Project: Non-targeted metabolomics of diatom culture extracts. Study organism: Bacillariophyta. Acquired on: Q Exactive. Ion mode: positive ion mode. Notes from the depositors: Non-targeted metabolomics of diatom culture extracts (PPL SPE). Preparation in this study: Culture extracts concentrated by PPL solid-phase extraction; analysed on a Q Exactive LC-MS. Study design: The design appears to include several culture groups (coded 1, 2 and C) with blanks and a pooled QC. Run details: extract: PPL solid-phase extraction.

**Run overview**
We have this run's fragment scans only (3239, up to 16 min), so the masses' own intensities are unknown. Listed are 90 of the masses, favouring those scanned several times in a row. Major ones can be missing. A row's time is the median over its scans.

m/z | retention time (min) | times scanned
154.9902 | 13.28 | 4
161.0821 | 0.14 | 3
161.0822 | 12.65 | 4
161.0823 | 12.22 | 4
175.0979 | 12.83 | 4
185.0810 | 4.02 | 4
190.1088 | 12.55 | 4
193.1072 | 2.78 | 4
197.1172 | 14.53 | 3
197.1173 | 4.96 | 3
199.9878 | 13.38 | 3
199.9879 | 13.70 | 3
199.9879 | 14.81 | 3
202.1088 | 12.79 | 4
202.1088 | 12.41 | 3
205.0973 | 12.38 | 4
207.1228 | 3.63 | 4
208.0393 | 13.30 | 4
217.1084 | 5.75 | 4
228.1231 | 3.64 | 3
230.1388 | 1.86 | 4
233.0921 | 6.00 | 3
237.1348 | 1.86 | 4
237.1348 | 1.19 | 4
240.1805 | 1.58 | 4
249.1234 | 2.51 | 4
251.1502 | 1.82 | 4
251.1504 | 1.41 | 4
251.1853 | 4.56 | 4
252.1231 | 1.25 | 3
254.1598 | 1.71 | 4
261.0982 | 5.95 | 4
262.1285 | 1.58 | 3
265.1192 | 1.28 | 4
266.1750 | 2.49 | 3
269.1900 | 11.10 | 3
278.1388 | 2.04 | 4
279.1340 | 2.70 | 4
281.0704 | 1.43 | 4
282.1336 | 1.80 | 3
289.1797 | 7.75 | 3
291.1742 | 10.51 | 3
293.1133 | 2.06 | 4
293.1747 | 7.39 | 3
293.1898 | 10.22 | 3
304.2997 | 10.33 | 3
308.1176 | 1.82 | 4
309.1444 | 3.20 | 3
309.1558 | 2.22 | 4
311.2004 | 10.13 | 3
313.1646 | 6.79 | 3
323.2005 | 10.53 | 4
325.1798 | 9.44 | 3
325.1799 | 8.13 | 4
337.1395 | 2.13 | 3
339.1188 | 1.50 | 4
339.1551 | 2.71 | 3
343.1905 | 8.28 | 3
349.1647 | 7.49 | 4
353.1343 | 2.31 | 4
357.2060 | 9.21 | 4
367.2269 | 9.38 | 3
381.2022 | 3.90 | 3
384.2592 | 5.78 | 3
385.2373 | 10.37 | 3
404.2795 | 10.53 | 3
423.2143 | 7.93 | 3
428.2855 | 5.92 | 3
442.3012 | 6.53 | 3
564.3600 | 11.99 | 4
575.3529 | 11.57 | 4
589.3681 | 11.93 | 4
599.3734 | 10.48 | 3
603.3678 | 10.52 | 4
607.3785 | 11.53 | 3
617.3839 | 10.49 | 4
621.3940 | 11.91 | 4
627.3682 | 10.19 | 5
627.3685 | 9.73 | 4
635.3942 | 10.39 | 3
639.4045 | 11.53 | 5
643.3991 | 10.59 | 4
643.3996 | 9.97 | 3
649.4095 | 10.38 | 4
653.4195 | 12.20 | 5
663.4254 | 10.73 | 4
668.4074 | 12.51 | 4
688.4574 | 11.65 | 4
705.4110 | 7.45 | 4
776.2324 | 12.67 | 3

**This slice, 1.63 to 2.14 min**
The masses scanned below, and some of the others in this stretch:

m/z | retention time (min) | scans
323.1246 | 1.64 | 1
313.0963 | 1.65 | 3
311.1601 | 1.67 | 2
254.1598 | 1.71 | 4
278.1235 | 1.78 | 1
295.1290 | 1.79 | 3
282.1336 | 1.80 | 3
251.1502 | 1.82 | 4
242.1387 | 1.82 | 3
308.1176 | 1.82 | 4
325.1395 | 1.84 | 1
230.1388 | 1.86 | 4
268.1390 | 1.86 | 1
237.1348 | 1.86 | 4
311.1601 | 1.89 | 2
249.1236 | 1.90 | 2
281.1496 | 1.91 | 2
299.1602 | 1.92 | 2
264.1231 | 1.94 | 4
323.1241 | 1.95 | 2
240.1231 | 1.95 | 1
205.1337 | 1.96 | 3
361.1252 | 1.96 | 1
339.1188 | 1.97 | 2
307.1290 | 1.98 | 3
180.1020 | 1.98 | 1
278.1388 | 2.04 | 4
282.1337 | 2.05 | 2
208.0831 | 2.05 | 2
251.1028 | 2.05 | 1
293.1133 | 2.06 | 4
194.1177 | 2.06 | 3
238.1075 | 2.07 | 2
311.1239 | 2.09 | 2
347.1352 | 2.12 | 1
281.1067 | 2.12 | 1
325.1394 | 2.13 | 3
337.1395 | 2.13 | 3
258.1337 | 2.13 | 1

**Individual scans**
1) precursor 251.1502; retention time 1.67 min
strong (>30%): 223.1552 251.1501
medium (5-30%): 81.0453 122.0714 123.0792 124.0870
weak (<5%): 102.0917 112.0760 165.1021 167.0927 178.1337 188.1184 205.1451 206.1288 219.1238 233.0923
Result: C12H19N4O2+; most likely C12H18N4O2 as [M+H]+. No structure assigned.
Peak assignments: m/z 81.0453 C4H5N2+; m/z 102.0917 C5H12NO+; m/z 122.0714 C6H8N3+; m/z 124.0870 C6H10N3+; m/z 206.1288 C11H16N3O+ (loss of CH3NO); m/z 219.1238 C11H15N4O+ (loss of CH4O); m/z 223.1552 C11H19N4O+ (loss of CO); m/z 251.1501 C12H19N4O2+ precursor
Candidates for C12H18N4O2 [M+H]+, with the chance of each: CC(=CCCO)N(C=O)Cc1cnc(C)nc1N: 30%; CCC(=O)C(C)N(C=O)Cc1cnc(C)nc1N (in silico): 6%; not listed: 64%

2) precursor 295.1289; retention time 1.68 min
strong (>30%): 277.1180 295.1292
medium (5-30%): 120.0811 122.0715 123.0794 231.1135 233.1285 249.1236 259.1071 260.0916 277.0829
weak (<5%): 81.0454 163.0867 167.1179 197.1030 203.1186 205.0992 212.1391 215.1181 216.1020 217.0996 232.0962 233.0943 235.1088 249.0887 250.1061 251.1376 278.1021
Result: Ion formula C14H19N2O5+; adduct and structure open.
Peak assignments: m/z 120.0811 C8H10N+; m/z 163.0867 C9H11N2O+; m/z 167.1179 C9H15N2O+; m/z 203.1186 C12H15N2O+ (loss of C2H4O4); m/z 215.1181 C13H15N2O+ (loss of CH4O4); m/z 231.1135 C13H15N2O2+ (loss of CH2O2 + H2O); m/z 232.0962 C13H14NO3+ (loss of CH5NO2); m/z 233.1285 C13H17N2O2+ (loss of CH2O3); m/z 249.1236 C13H17N2O3+ (loss of CH2O2); m/z 259.1071 C14H15N2O3+ (loss of 2 H2O); m/z 260.0916 C14H14NO4+ (loss of H2O + NH3); m/z 277.1180 C14H17N2O4+ (loss of H2O); m/z 278.1021 C14H16NO5+ (loss of NH3); m/z 295.1292 C14H19N2O5+ precursor

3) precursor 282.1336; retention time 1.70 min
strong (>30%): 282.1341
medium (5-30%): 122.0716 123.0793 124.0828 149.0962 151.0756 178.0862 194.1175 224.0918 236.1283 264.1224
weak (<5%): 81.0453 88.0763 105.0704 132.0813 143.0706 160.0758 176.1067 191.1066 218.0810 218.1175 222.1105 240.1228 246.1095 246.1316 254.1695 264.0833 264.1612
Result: C14H20NO5+; most likely C14H19NO5 as [M+H]+. No structure assigned.
Peak assignments: m/z 88.0763 C4H10NO+; m/z 105.0704 C8H9+; m/z 132.0813 C9H10N+; m/z 143.0706 C7H11O3+; m/z 151.0756 C9H11O2+; m/z 160.0758 C10H10NO+; m/z 176.1067 C11H14NO+; m/z 178.0862 C10H12NO2+; m/z 191.1066 C12H15O2+ (loss of C2H5NO3); m/z 194.1175 C11H16NO2+ (loss of C3H4O3); m/z 218.0810 C12H12NO3+; m/z 218.1175 C13H16NO2+ (loss of CH2O2 + H2O); m/z 224.0918 C11H14NO4+ (loss of C3H6O); m/z 236.1283 C13H18NO3+ (loss of CH2O2); m/z 240.1228 C12H18NO4+ (loss of C2H2O); m/z 264.1224 C14H18NO4+ (loss of H2O); m/z 282.1341 C14H20NO5+ precursor
Candidates for C14H19NO5 [M+H]+, with the chance of each: CC(=O)C=CC=C(C)C1CNC(C(=O)O)C1CC(=O)O (in silico): 22%; not listed: 78%

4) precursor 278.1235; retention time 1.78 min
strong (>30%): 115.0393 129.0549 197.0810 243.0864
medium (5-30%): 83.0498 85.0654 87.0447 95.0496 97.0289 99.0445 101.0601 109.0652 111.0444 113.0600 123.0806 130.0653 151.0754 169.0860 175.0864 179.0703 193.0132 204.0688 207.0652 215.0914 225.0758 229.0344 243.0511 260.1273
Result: C11H20NO7+; most likely C11H16O7 as [M+NH4]+. No structure assigned.
Peak assignments: m/z 83.0498 C5H7O+; m/z 85.0654 C5H9O+; m/z 87.0447 C4H7O2+; m/z 95.0496 C6H7O+; m/z 97.0289 C5H5O2+; m/z 99.0445 C5H7O2+; m/z 101.0601 C5H9O2+; m/z 109.0652 C7H9O+; m/z 111.0444 C6H7O2+; m/z 113.0600 C6H9O2+; m/z 115.0393 C5H7O3+; m/z 129.0549 C6H9O3+; m/z 151.0754 C9H11O2+; m/z 169.0860 C9H13O3+; m/z 179.0703 C10H11O3+; m/z 197.0810 C10H13O4+; m/z 207.0652 C11H11O4+; m/z 215.0914 C10H15O5+ (loss of CH5NO2); m/z 225.0758 C11H13O5+ (loss of 2 H2O + NH3); m/z 243.0864 C11H15O6+ (loss of H2O + NH3)

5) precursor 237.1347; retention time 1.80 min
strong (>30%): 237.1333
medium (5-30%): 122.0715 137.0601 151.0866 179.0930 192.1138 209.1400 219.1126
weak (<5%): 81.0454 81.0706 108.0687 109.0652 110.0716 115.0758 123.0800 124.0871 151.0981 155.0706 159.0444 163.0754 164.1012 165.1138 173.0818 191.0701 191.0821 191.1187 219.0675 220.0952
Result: Ion formula C11H17N4O2+; adduct and structure open. Another ion of the same compound would help confirm this.
Peak assignments: m/z 81.0454 C4H5N2+; m/z 81.0706 C6H9+; m/z 109.0652 C7H9O+; m/z 110.0716 C5H8N3+; m/z 115.0758 C6H11O2+; m/z 122.0715 C6H8N3+; m/z 124.0871 C6H10N3+; m/z 137.0601 C8H9O2+; m/z 151.0866 C8H11N2O+ (loss of C3H6N2O); m/z 151.0981 C7H11N4+ (loss of C4H6O2); m/z 165.1138 C8H13N4+ (loss of C3H4O2); m/z 173.0818 C9H9N4+; m/z 179.0930 C8H11N4O+ (loss of C3H6O); m/z 191.0821 C10H11N2O2+ (loss of CH6N2); m/z 192.1138 C10H14N3O+ (loss of CH3NO); m/z 209.1400 C10H17N4O+ (loss of CO); m/z 237.1333 C11H17N4O2+ precursor

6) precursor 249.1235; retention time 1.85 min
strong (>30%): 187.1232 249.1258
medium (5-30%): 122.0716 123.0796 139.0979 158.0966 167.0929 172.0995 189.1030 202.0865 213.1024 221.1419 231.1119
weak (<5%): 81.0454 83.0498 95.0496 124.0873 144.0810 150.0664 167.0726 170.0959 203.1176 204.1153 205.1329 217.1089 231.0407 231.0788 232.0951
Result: Mass differences fit H2O to 231.1119, 2 H2O to 213.1024, CH2O2 to 203.1176, C2H4O2 to 189.1030. Fragments with one fitting formula: 158.0966 C11H12N+, 144.0810 C10H10N+, 139.0979 C6H11N4+, 124.0873 C6H10N3+.

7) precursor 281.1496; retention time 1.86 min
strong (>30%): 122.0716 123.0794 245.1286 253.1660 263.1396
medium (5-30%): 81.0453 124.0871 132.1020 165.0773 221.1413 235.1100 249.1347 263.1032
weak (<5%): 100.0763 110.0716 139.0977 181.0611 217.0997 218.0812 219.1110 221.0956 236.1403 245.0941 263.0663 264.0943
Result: Mass differences fit H2O to 263.1396, 2 H2O to 245.1286. Fragments with one fitting formula: 132.1020 C6H14NO2+, 124.0871 C6H10N3+, 122.0716 C6H8N3+.

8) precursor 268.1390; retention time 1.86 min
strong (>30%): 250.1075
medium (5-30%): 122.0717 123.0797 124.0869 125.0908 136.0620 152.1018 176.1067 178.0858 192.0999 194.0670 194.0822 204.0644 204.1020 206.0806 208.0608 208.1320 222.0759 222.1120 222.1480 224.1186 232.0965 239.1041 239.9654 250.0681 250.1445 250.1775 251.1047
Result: Tentative composition C10H22NO7+. The call may need more than this one scan.

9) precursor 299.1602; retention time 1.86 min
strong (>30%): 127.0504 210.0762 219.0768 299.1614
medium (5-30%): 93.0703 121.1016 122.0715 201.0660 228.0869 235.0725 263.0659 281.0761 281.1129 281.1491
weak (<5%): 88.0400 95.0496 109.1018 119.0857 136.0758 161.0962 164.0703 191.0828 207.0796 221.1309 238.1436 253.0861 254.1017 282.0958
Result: Tentative composition C14H23N2O5+.
Peak assignments: m/z 93.0703 C7H9+; m/z 109.1018 C8H13+; m/z 127.0504 C5H7N2O2+; m/z 136.0758 C8H10NO+; m/z 161.0962 C11H13O+; m/z 201.0660 C11H9N2O2+; m/z 210.0762 C10H12NO4+ (loss of C4H11NO); m/z 219.0768 C11H11N2O3+; m/z 228.0869 C10H14NO5+ (loss of C4H9N); m/z 254.1017 C12H16NO5+ (loss of C2H7N); m/z 281.1491 C14H21N2O4+ (loss of H2O); m/z 299.1614 C14H23N2O5+ precursor

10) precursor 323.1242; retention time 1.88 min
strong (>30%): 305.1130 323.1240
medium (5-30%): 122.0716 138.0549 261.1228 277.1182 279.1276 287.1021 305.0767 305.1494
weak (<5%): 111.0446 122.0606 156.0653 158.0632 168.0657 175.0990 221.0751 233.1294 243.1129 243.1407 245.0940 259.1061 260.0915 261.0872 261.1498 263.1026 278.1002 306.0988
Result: Ion formula C15H19N2O6+; adduct and structure open. A better scan would help confirm this.
Peak assignments: m/z 111.0446 C6H7O2+; m/z 122.0606 C7H8NO+; m/z 138.0549 C7H8NO2+; m/z 156.0653 C7H10NO3+; m/z 168.0657 C8H10NO3+; m/z 175.0990 C11H13NO+•; m/z 233.1294 C13H17N2O2+ (loss of C2H2O4); m/z 243.1129 C14H15N2O2+ (loss of CH4O4); m/z 259.1061 C11H17NO6+•; m/z 260.0915 C14H14NO4+ (loss of CH5NO2); m/z 261.0872 C13H13N2O4+ (loss of C2H6O2); m/z 261.1228 C14H17N2O3+ (loss of CH2O3); m/z 263.1026 C13H15N2O4+ (loss of C2H4O2); m/z 277.1182 C14H17N2O4+ (loss of CH2O2); m/z 287.1021 C15H15N2O4+ (loss of 2 H2O); m/z 305.1130 C15H17N2O5+ (loss of H2O); m/z 323.1240 C15H19N2O6+ precursor

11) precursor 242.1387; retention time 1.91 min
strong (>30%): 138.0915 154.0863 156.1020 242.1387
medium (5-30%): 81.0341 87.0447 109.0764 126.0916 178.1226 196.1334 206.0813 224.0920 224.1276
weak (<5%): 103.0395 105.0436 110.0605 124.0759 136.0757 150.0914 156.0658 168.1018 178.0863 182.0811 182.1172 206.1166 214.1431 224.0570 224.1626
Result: C12H20NO4+; most likely C12H19NO4 as [M+H]+. No structure assigned.
Peak assignments: m/z 81.0341 C5H5O+; m/z 87.0447 C4H7O2+; m/z 103.0395 C4H7O3+; m/z 126.0916 C7H12NO+; m/z 136.0757 C8H10NO+; m/z 138.0915 C8H12NO+; m/z 154.0863 C8H12NO2+ (loss of C4H8O2); m/z 156.1020 C8H14NO2+ (loss of C4H6O2); m/z 178.1226 C11H16NO+ (loss of CH2O2 + H2O); m/z 196.1334 C11H18NO2+ (loss of CH2O2); m/z 206.1166 C12H16NO2+ (loss of 2 H2O); m/z 224.1276 C12H18NO3+ (loss of H2O); m/z 242.1387 C12H20NO4+ precursor

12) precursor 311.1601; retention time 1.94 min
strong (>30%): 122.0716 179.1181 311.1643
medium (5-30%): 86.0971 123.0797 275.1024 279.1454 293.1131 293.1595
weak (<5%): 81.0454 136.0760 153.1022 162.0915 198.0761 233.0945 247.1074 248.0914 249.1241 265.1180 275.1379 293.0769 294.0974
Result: Tentative composition C15H23N2O5+. The call may need more than this one scan.
Peak assignments: m/z 86.0971 C5H12N+; m/z 136.0760 C8H10NO+; m/z 162.0915 C10H12NO+; m/z 179.1181 C10H15N2O+

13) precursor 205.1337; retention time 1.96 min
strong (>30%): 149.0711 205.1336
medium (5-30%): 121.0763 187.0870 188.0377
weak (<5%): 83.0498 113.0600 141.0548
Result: Ion formula C12H17N2O+; adduct and structure open.
Peak assignments: m/z 121.0763 C7H9N2+ (loss of C5H8O); m/z 149.0711 C8H9N2O+ (loss of C4H8); m/z 205.1336 C12H17N2O+ precursor

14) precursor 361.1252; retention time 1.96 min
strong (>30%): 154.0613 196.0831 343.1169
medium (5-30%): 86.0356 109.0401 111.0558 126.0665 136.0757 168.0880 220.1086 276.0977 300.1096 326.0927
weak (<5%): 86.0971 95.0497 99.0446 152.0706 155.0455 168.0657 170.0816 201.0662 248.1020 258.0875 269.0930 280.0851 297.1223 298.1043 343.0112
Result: Fragments with one fitting formula: 168.0880 C6H10N5O+, 154.0613 C6H8N3O2+, 136.0757 C8H10NO+, 126.0665 C5H8N3O+, 111.0558 C5H7N2O+, 109.0401 C5H5N2O+.

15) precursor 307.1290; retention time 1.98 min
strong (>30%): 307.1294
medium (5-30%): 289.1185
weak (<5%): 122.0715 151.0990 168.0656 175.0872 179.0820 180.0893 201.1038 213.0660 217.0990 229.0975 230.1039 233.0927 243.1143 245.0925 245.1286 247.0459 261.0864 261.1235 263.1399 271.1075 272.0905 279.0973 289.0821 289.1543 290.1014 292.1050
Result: Ion formula C15H19N2O5+; adduct and structure open.
Peak assignments: m/z 168.0656 C8H10NO3+; m/z 175.0872 C10H11N2O+; m/z 179.0820 C9H11N2O2+; m/z 180.0893 C9H12N2O2+•; m/z 213.0660 C12H9N2O2+; m/z 229.0975 C13H13N2O2+ (loss of C2H6O3); m/z 233.0927 C12H13N2O3+ (loss of C3H6O2); m/z 245.0925 C13H13N2O3+ (loss of C2H6O2); m/z 245.1286 C14H17N2O2+ (loss of CH2O3); m/z 261.0864 C13H13N2O4+ (loss of C2H6O); m/z 261.1235 C14H17N2O3+ (loss of CH2O2); m/z 263.1399 C14H19N2O3+ (loss of CO2); m/z 271.1075 C15H15N2O3+ (loss of 2 H2O); m/z 279.0973 C13H15N2O5+ (loss of C2H4); m/z 289.1185 C15H17N2O4+ (loss of H2O); m/z 290.1014 C15H16NO5+ (loss of NH3); m/z 307.1294 C15H19N2O5+ precursor

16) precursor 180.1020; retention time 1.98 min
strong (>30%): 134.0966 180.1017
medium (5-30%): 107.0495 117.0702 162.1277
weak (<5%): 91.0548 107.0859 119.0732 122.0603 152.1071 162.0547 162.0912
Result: C10H14NO2+; most likely C10H13NO2 as [M+H]+. No structure assigned.
Peak assignments: m/z 107.0495 C7H7O+ (loss of C3H7NO); m/z 117.0702 C9H9+ (loss of CH5NO2); m/z 134.0966 C9H12N+ (loss of CH2O2); m/z 180.1017 C10H14NO2+ precursor

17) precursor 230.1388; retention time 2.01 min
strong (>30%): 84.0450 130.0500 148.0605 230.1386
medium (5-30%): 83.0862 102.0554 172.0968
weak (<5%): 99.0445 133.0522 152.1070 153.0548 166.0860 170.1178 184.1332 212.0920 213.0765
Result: [M+H]+ of C11H19NO4; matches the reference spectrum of O=C(O)CCC(NC1CCCCC1)C(=O)O.
Peak assignments: m/z 83.0862 C6H11+ from *C1CCCCC1; m/z 84.0450 C4H6NO+; m/z 102.0554 C4H8NO2+; m/z 130.0500 C5H8NO3+; m/z 148.0605 C5H10NO4+ from *NC(CCC(=O)O)C(=O)O; m/z 184.1332 C10H18NO2+ (loss of CH2O2); m/z 230.1386 C11H20NO4+ precursor

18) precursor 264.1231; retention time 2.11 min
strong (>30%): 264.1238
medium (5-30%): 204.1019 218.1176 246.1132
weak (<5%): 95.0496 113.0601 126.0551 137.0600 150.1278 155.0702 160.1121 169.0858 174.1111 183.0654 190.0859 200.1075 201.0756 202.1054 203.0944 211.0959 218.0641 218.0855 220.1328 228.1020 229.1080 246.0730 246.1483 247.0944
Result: Ion formula C14H18NO4+; adduct and structure open.
Peak assignments: m/z 95.0496 C6H7O+; m/z 113.0601 C6H9O2+; m/z 126.0551 C6H8NO2+; m/z 137.0600 C8H9O2+; m/z 150.1278 C10H16N+; m/z 155.0702 C8H11O3+; m/z 160.1121 C11H14N+; m/z 169.0858 C9H13O3+ (loss of C5H5NO); m/z 183.0654 C9H11O4+ (loss of C5H7N); m/z 190.0859 C11H12NO2+ (loss of C3H6O2); m/z 200.1075 C13H14NO+ (loss of CH2O2 + H2O); m/z 204.1019 C12H14NO2+ (loss of C2H4O2); m/z 211.0959 C11H15O4+ (loss of C3H3N); m/z 218.1176 C13H16NO2+ (loss of CH2O2); m/z 220.1328 C13H18NO2+ (loss of CO2); m/z 228.1020 C14H14NO2+ (loss of 2 H2O); m/z 246.1132 C14H16NO3+ (loss of H2O); m/z 264.1238 C14H18NO4+ precursor

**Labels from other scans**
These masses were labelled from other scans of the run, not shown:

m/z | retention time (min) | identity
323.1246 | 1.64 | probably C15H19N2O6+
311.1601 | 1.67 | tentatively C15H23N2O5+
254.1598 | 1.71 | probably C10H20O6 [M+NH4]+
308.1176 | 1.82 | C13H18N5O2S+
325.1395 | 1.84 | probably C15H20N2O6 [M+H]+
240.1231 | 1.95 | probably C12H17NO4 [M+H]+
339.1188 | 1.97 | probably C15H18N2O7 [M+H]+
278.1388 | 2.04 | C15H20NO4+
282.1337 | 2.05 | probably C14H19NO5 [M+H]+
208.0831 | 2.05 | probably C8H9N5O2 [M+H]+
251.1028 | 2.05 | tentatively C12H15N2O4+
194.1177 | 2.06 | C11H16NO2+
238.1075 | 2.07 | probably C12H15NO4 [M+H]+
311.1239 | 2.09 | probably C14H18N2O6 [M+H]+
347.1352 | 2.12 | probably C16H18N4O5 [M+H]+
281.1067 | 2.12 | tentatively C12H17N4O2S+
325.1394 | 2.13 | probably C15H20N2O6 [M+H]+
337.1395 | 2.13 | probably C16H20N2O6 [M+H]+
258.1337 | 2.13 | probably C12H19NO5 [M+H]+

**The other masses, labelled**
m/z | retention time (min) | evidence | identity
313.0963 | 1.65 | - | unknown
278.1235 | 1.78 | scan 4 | probably C11H16O7 [M+NH4]+
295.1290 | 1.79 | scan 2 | C14H19N2O5+
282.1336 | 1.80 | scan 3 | probably C14H19NO5 [M+H]+
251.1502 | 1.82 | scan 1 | probably C12H18N4O2 [M+H]+
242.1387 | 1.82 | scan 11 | probably C12H19NO4 [M+H]+
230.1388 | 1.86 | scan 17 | putatively O=C(O)CCC(NC1CCCCC1)C(=O)O, C11H19NO4 [M+H]+
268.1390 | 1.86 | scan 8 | tentatively C10H22NO7+
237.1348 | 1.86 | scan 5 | probably C11H17N4O2+
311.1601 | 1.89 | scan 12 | tentatively C15H23N2O5+
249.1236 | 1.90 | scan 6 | unknown
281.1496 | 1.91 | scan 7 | unknown
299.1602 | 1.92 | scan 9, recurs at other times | tentatively C14H23N2O5+ (perhaps background, or a peak's tail)
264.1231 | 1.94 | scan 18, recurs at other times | C14H18NO4+ (perhaps background, or a peak's tail)
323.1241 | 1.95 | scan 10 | probably C15H19N2O6+
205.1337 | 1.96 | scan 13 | C12H17N2O+
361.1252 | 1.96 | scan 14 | unknown
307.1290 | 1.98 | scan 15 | C15H19N2O5+
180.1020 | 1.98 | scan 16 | probably C10H13NO2 [M+H]+
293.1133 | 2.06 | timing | probably [M+H-H2O]+ of the molecule that gives 311.1239 (C14H18N2O6)

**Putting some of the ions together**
- At 2.09 min, 2 masses probably come from one molecule, C14H18N2O6: 311.1239 [M+H]+ and 293.1133 [M+H-H2O]+.